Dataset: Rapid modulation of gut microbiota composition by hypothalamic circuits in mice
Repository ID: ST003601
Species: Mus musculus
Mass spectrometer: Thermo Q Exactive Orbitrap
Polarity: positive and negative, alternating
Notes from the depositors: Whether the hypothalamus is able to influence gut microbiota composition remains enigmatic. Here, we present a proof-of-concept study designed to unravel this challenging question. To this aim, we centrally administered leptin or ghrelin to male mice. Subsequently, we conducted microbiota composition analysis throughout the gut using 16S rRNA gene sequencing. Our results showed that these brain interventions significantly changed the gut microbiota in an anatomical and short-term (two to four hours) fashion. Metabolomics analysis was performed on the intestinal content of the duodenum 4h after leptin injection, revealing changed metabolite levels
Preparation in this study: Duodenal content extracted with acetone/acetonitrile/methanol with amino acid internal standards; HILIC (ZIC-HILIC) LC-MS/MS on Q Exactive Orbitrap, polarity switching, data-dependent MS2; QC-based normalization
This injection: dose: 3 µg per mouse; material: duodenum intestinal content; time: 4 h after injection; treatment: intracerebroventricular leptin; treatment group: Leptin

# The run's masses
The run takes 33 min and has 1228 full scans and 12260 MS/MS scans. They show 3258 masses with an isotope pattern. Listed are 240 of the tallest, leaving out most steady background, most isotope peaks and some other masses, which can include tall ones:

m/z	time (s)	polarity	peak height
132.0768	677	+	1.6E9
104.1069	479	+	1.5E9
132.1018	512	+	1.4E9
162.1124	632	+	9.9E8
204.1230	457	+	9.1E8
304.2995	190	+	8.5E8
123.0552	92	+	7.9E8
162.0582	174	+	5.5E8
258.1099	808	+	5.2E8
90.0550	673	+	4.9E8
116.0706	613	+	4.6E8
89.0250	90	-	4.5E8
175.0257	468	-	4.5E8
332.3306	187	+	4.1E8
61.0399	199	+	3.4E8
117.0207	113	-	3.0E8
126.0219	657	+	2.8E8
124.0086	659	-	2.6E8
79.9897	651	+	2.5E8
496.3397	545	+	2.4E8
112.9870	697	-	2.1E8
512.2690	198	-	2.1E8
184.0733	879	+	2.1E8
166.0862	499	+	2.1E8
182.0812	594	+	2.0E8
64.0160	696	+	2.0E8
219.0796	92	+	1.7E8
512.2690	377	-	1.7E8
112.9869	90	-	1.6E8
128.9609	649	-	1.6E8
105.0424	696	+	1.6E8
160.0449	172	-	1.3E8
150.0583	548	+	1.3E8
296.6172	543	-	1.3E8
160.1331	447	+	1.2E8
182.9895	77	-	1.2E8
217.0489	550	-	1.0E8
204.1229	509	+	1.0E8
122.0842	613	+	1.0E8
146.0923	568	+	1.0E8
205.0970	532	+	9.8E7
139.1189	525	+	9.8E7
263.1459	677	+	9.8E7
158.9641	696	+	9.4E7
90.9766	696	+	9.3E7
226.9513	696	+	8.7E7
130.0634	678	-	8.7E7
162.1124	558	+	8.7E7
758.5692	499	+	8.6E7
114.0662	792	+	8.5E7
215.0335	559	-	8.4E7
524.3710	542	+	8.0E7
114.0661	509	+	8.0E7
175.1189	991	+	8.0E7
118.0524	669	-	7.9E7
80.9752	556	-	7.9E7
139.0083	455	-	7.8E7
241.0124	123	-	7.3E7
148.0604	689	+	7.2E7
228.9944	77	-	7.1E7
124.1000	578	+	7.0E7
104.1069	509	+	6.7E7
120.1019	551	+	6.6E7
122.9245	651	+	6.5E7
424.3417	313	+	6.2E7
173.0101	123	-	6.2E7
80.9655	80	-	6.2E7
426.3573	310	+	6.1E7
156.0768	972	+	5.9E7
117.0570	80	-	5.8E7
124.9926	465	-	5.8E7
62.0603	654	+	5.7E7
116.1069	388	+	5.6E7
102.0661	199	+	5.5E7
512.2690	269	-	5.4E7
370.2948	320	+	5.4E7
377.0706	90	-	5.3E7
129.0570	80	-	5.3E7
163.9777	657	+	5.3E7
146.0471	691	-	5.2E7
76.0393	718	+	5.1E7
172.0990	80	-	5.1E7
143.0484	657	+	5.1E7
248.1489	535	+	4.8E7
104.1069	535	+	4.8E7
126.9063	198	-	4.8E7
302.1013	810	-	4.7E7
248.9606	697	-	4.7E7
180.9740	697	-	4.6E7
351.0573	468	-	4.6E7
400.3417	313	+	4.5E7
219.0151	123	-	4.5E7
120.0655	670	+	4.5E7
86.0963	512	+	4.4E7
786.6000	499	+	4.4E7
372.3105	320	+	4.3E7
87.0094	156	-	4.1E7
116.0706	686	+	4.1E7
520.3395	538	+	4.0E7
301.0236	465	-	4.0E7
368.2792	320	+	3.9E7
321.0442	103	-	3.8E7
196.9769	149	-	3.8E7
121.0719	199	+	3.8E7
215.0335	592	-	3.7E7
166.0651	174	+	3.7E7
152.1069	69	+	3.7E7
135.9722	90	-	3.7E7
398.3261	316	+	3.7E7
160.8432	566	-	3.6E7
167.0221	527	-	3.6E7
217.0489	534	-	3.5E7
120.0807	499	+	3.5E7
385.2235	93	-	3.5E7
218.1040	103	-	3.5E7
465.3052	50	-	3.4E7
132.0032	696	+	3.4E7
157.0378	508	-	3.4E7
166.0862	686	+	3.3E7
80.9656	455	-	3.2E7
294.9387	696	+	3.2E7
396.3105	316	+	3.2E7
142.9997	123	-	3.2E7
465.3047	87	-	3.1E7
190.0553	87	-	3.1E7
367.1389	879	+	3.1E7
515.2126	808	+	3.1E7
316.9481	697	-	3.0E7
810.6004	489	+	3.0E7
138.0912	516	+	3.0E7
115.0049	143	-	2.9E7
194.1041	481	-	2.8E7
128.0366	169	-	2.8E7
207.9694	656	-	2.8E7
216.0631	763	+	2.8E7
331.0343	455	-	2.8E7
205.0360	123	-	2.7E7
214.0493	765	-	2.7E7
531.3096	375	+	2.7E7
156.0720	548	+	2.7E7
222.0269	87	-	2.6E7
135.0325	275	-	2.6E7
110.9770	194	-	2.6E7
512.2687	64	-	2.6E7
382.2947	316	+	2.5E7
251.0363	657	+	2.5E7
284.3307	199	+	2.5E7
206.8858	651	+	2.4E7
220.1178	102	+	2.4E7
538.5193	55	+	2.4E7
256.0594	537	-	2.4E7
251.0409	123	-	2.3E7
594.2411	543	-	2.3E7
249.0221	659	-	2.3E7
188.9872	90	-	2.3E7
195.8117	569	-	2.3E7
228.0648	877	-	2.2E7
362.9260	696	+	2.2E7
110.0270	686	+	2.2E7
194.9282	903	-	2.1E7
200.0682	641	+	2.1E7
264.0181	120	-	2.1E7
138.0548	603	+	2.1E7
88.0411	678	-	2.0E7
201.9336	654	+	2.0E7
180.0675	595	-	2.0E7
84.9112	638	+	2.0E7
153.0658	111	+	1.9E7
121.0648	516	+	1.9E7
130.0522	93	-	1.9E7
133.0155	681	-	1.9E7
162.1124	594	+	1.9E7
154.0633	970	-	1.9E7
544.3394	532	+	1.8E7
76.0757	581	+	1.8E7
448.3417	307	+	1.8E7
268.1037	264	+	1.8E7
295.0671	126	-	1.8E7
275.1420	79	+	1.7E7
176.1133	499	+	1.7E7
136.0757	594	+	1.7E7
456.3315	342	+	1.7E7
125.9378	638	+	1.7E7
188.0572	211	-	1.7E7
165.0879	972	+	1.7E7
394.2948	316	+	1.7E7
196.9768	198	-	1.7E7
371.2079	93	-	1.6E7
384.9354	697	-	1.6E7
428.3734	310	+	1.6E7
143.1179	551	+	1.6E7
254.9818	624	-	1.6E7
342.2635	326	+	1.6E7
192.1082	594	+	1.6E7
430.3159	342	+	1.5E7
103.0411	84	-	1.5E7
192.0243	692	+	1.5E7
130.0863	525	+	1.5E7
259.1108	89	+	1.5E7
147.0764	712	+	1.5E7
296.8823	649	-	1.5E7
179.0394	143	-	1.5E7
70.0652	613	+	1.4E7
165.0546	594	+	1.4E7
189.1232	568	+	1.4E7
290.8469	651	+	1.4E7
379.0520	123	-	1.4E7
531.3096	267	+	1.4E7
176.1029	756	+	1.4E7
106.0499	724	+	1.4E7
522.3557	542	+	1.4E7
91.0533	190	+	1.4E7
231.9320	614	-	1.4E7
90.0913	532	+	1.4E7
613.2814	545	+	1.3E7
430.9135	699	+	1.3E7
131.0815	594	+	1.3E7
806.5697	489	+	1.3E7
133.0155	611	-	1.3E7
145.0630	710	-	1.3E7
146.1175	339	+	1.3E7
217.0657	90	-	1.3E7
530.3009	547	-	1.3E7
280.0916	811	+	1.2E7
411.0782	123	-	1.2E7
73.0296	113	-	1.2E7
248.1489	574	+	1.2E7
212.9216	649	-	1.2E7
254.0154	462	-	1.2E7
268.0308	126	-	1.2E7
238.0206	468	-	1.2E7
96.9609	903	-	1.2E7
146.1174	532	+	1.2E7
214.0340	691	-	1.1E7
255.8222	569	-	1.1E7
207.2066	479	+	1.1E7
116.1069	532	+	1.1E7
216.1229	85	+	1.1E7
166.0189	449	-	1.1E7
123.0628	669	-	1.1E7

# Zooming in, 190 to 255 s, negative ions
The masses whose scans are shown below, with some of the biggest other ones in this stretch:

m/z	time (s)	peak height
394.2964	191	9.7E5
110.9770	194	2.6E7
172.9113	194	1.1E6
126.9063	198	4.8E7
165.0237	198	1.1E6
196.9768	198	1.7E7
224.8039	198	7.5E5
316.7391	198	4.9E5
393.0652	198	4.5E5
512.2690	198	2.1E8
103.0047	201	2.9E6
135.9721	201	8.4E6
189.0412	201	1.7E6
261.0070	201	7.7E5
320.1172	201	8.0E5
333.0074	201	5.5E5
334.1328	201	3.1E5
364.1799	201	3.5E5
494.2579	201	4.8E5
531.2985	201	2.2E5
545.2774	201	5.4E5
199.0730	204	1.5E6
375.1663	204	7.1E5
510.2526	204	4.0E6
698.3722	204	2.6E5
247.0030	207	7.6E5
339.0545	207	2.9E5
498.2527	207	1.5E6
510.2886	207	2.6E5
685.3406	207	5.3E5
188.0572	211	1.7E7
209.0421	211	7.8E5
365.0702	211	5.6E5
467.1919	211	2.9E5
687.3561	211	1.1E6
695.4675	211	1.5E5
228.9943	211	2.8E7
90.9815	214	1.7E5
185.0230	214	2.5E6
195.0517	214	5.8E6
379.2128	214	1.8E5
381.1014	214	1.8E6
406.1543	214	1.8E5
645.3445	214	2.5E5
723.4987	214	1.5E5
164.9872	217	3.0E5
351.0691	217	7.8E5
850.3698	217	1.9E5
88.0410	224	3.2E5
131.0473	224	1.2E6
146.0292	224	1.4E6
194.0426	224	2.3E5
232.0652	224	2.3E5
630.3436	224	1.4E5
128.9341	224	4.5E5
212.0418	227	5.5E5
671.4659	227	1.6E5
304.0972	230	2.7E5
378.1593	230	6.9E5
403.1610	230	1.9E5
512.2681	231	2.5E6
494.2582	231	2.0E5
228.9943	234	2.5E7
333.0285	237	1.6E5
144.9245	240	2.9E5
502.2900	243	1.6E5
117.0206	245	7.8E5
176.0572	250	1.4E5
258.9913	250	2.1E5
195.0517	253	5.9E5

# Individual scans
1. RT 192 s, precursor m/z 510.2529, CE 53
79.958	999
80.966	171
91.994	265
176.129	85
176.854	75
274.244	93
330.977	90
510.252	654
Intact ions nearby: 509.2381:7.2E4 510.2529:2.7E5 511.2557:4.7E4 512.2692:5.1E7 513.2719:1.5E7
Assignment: Ion formula probably C26H40NO7S-. Confidence 0.68. Class: Steroids and steroid derivatives.
Assigned peaks:
- 80.966 HO3S-
- 176.129 C8H18NO3-
- 510.252 C26H40NO7S- (precursor)

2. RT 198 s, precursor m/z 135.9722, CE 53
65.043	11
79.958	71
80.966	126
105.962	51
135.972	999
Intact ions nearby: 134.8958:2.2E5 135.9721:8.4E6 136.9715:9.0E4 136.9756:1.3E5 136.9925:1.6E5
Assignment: Reads as inorganic or metal-containing ion. A better scan would help confirm this. Confidence 0.78.

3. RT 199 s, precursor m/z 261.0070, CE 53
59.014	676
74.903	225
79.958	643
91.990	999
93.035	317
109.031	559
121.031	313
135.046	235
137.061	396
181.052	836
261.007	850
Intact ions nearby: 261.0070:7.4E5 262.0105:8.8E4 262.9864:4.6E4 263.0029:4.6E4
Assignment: C9H9O7S-; most likely C9H10O7S as [M-H]-. No structure assigned. Confidence 0.98.
Assigned peaks:
- 59.014 C2H3O2-
- 93.035 C6H5O- (loss of C3H4O6S)
- 135.046 C8H7O2- (loss of CH2O5S)
- 137.061 C8H9O2- (loss of CO5S)
- 261.007 C9H9O7S- (precursor)

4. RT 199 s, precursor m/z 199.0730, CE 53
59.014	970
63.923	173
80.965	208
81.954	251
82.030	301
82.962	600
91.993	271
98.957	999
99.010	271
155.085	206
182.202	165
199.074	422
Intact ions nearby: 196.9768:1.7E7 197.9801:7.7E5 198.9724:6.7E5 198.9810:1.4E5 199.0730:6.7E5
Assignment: Ion formula probably C8H11N2O4-. A better scan would help confirm this. The spectrum may be mixed.

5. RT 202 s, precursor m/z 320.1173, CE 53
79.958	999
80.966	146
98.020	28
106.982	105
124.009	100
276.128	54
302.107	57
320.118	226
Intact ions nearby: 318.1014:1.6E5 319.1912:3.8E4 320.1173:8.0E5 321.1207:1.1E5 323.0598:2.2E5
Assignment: Formula only (level 4): C13H23NO6S, [M-H]-.
Assigned peaks:
- 80.966 HO3S-
- 276.128 C12H22NO4S- (loss of CO2)
- 302.107 C13H20NO5S- (loss of H2O)
- 320.118 C13H22NO6S- (precursor)

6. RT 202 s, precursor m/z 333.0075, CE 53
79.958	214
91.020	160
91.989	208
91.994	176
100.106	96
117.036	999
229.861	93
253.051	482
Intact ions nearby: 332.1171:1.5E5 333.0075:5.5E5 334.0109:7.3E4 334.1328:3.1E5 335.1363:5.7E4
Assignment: Composition C15H9O7S-; not identified further.

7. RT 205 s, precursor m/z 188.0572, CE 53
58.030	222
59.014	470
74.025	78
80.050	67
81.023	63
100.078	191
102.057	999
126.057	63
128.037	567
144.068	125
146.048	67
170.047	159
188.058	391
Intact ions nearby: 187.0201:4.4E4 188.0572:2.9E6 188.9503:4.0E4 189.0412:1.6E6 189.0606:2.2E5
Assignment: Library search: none. No confident formula. Precursor loses H2O to 170.047, C2H4O2 to 128.037, C3H2O3 to 102.057, C5H7NO3 to 59.014. Small ions: 146.048 C6H4N5-, 74.025 C2H4NO2-, 59.014 C2H3O2-, 58.030 C2H4NO-.

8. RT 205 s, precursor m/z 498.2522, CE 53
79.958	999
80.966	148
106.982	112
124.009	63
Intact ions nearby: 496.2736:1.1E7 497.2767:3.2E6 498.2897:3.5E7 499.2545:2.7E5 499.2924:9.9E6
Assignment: C25H40NO7S-; most likely C25H41NO7S as [M-H]-. No structure assigned. Confidence 0.72. The spectrum may be mixed.
Chance of each structure for C25H41NO7S [M-H]-:
- CC(CC(=O)NCCS(=O)(=O)O)C1CCC2C3C(=O)CC4CC(O)CCC4(C)C3CC(O)C12C (in silico): 12%
- something else: 88%
Assigned peaks:
- 80.966 HO3S-

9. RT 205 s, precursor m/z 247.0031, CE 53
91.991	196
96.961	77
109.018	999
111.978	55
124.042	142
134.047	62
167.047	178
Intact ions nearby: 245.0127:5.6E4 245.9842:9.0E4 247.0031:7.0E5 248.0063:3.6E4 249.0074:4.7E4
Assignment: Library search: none. No confident formula. Precursor loses SO3 to 167.047.

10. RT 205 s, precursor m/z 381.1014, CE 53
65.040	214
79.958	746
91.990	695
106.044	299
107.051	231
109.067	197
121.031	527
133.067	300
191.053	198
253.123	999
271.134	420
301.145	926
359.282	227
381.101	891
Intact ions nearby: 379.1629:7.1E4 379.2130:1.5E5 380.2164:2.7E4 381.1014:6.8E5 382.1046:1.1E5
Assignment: Tentatively Enterodiol sulfate, O=S(=O)(O)Oc1cccc(CC(CO)C(CO)Cc2cccc(O)c2)c1 (C18H22O7S, [M-H]-). Confidence 0.53.
Chance of each structure for C18H22O7S [M-H]-:
- Enterodiol sulfate, O=S(=O)(O)Oc1cccc(CC(CO)C(CO)Cc2cccc(O)c2)c1: 53%
- something else: 47%
Assigned peaks:
- 65.040 C5H5-
- 109.067 C7H9O-
- 133.067 C9H9O-
- 253.123 C17H17O2- (loss of CH4O5S)
- 271.134 C17H19O3- (loss of CH2O4S)
- 301.145 C18H21O4- (loss of SO3)
- 381.101 C18H21O7S- (precursor)

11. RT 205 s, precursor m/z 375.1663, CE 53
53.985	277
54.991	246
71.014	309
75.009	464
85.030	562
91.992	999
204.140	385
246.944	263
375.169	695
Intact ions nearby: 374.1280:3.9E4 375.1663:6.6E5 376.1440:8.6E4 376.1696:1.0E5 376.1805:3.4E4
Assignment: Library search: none. No confident formula. Small ions: 75.009 C2H3O3-, 71.014 C3H3O2-.

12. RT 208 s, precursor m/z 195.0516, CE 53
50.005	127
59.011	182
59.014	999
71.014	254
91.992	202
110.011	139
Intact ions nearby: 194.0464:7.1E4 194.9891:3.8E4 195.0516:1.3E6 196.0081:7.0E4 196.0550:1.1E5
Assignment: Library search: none. No confident formula. Small ions: 71.014 C3H3O2-, 59.014 C2H3O2-.

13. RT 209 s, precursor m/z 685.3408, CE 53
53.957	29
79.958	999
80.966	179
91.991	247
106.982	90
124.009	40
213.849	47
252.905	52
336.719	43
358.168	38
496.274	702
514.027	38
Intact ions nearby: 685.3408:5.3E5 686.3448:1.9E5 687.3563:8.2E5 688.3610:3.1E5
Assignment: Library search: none. Ranked ion formulas (unconfirmed): C37H48F3N4O3S- 0.17.

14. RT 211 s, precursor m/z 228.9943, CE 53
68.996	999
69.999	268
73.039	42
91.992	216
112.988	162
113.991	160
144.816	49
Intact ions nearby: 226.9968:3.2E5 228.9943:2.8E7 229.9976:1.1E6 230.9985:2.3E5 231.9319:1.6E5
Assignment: Composition C4H3F6O4-; not identified further. Confidence 0.97. Class: Organooxygen compounds. A better scan would help confirm this.
Assigned peaks:
- 68.996 CF3- (loss of C3H3F3O4)

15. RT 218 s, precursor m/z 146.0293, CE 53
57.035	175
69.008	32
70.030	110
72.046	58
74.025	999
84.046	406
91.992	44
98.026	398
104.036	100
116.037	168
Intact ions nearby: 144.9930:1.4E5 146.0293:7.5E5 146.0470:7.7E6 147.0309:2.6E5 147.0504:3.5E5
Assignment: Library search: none. No confident formula. Precursor loses CH4S to 98.026. Small ions: 74.025 C2H4NO2-, 72.046 C3H6NO-, 70.030 C3H4NO-, 57.035 C3H5O-. Often a marker: 74.025 (glycinate); isomers are possible. The spectrum may be mixed.

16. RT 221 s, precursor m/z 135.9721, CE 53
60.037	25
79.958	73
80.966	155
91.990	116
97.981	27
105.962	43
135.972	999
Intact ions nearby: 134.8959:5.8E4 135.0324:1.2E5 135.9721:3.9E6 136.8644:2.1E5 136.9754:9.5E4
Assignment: Reads as inorganic or metal-containing ion. A better scan would help confirm this. Confidence 0.78.

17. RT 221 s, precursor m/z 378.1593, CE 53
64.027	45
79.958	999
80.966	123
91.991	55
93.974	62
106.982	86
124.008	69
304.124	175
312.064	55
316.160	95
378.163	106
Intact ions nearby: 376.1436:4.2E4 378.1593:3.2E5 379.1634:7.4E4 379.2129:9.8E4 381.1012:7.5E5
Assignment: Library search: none. Ranked ion formulas (unconfirmed): C16H28NO7S- 0.19.

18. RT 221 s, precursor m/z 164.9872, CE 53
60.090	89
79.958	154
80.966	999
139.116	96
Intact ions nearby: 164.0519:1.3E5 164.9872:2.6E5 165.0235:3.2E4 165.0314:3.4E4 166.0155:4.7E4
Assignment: Reads as inorganic or metal-containing ion. Confidence 0.65.

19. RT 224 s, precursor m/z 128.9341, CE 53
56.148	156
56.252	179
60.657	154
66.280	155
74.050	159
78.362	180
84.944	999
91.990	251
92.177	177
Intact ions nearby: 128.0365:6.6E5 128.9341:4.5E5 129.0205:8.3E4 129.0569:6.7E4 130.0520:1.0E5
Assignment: Reads as inorganic or metal-containing ion. A better scan would help confirm this. Confidence 0.78.

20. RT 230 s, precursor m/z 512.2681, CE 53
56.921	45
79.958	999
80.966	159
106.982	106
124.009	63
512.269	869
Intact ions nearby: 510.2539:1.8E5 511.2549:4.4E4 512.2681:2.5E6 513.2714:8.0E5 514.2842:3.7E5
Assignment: C26H42NO7S-; most likely C26H43NO7S as [M-H]-. No structure assigned. Confidence 0.99. Class: Steroids and steroid derivatives.
Chance of each structure for C26H43NO7S [M-H]-:
- CC(C=CC(=O)NCCS(=O)(=O)O)C1CCC2C3C(O)C(O)C4CC(O)CCC4(C)C3CCC12C: 9%
- CC(CCC(=O)NCCS(=O)(=O)O)C1CCC2C3C(O)C=C4CC(O)CCC4(C)C3CC(O)C12C (in silico): 4%
- something else: 87%
Assigned peaks:
- 80.966 HO3S-
- 512.269 C26H42NO7S- (precursor)

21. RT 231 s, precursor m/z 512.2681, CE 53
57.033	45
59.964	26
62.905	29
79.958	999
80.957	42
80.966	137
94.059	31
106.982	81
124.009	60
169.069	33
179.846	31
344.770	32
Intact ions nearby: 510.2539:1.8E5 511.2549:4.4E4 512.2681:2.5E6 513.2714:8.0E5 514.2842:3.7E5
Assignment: C26H42NO7S-; most likely C26H43NO7S as [M-H]-. No structure assigned. Confidence 0.98.
Chance of each structure for C26H43NO7S [M-H]-:
- CC(C=CC(=O)NCCS(=O)(=O)O)C1CCC2C3C(O)C(O)C4CC(O)CCC4(C)C3CCC12C: 9%
- CC(CCC(=O)NCCS(=O)(=O)O)C1CCC2C3C(O)C=C4CC(O)CCC4(C)C3CC(O)C12C (in silico): 4%
- something else: 87%
Assigned peaks:
- 80.966 HO3S-

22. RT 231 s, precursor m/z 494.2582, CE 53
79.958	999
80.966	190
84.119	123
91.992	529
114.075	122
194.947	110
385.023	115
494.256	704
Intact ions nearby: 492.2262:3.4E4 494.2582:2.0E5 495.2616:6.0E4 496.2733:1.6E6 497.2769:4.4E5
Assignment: Ion formula probably C26H40NO6S-. This ion alone may not settle the call. Confidence 0.87.
Assigned peaks:
- 80.966 HO3S-
- 494.256 C26H40NO6S- (precursor)

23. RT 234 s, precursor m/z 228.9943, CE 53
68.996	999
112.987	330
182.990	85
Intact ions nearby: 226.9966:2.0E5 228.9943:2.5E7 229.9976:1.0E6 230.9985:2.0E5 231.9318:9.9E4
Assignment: Composition C4H3F6O4-; not identified further. Confidence 0.99.
Assigned peaks:
- 68.996 CF3- (loss of C3H3F3O4)
- 182.990 C3HF6O2- (loss of CH2O2)

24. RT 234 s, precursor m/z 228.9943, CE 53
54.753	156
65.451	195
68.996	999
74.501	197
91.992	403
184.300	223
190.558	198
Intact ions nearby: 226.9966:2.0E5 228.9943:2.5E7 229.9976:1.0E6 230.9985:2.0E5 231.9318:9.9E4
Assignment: Composition C4H3F6O4-; not identified further. Confidence 0.97. Class: Organooxygen compounds. A better scan would help confirm this.
Assigned peaks:
- 68.996 CF3- (loss of C3H3F3O4)

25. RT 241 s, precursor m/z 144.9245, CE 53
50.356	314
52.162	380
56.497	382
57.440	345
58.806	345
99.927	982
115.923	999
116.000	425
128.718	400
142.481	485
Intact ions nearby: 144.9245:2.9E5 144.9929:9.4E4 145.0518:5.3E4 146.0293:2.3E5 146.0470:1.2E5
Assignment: Reads as inorganic or metal-containing ion. A better scan would help confirm this. Confidence 0.78.

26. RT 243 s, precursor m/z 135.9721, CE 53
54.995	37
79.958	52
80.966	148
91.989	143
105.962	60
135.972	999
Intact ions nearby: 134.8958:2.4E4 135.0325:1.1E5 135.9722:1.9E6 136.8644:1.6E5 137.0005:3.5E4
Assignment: Reads as inorganic or metal-containing ion. A better scan would help confirm this. Confidence 0.78.

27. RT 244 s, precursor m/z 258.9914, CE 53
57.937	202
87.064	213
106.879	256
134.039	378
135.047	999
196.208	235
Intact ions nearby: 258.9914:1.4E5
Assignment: Composition C9H7O7S-; not identified further. A better scan would help confirm this. Some main peaks are unassigned, so the spectrum may be mixed.

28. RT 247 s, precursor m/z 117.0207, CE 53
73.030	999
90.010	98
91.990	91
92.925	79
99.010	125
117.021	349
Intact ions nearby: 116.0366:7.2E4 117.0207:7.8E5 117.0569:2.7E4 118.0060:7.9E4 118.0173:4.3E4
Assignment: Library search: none. No confident formula. Precursor loses H2O to 99.010. Small ions: 73.030 C3H5O2-.

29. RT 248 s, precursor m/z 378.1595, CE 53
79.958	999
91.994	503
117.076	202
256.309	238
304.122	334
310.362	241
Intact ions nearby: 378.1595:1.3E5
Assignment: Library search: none. Ranked ion formulas (unconfirmed): C16H28NO7S- 0.30.

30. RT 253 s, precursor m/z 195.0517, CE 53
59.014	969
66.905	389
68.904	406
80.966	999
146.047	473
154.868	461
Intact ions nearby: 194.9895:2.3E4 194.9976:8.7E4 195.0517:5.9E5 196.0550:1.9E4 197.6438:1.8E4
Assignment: Ion formula probably C6H11O7-. A better scan would help confirm this. Some main peaks are unassigned, so the spectrum may be mixed.

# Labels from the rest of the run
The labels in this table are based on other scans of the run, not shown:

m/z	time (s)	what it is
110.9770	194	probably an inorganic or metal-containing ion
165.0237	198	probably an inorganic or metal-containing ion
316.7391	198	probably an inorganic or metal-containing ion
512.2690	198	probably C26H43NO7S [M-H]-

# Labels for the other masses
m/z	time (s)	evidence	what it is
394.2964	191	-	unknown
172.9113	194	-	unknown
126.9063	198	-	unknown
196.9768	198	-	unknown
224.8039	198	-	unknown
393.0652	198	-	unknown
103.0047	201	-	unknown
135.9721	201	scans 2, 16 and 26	probably an inorganic or metal-containing ion
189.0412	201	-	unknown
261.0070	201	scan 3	probably C9H10O7S [M-H]-
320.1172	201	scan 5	probably C13H23NO6S [M-H]-
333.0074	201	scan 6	probably C15H9O7S-
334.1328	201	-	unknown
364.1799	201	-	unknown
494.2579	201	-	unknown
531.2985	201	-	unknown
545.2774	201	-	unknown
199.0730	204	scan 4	tentatively C8H11N2O4- (the spectrum may be mixed)
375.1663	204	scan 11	unknown
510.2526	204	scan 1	tentatively C26H40NO7S-
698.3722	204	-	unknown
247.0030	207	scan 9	unknown
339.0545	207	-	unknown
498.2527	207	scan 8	probably C25H41NO7S [M-H]- (the spectrum may be mixed)
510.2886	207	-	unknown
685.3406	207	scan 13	unknown
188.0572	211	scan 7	unknown
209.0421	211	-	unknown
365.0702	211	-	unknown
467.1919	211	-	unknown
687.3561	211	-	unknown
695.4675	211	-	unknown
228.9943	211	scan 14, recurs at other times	probably C4H3F6O4- (perhaps background, or a peak's tail)
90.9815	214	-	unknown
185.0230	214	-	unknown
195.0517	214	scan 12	unknown
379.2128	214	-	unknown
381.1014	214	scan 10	tentatively Enterodiol sulfate, C18H22O7S [M-H]-
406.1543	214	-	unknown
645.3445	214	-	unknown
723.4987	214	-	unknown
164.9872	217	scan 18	probably an inorganic or metal-containing ion
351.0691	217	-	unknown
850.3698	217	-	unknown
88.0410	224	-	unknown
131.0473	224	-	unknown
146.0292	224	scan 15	unknown
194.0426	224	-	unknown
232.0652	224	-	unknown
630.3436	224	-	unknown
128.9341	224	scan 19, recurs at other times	probably an inorganic or metal-containing ion (perhaps background, or a peak's tail)
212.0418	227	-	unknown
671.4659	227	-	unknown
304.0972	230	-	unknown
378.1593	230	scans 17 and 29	unknown
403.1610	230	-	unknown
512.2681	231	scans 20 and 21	probably C26H43NO7S [M-H]-
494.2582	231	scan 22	tentatively C26H40NO6S-
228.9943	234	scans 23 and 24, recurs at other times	C4H3F6O4- (perhaps background, or a peak's tail)
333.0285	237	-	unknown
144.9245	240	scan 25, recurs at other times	probably an inorganic or metal-containing ion (perhaps background, or a peak's tail)
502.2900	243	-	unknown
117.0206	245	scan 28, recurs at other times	unknown (perhaps background, or a peak's tail)
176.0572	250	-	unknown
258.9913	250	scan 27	probably C9H7O7S- (the spectrum may be mixed)
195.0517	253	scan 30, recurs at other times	tentatively C6H11O7- (the spectrum may be mixed) (perhaps background, or a peak's tail)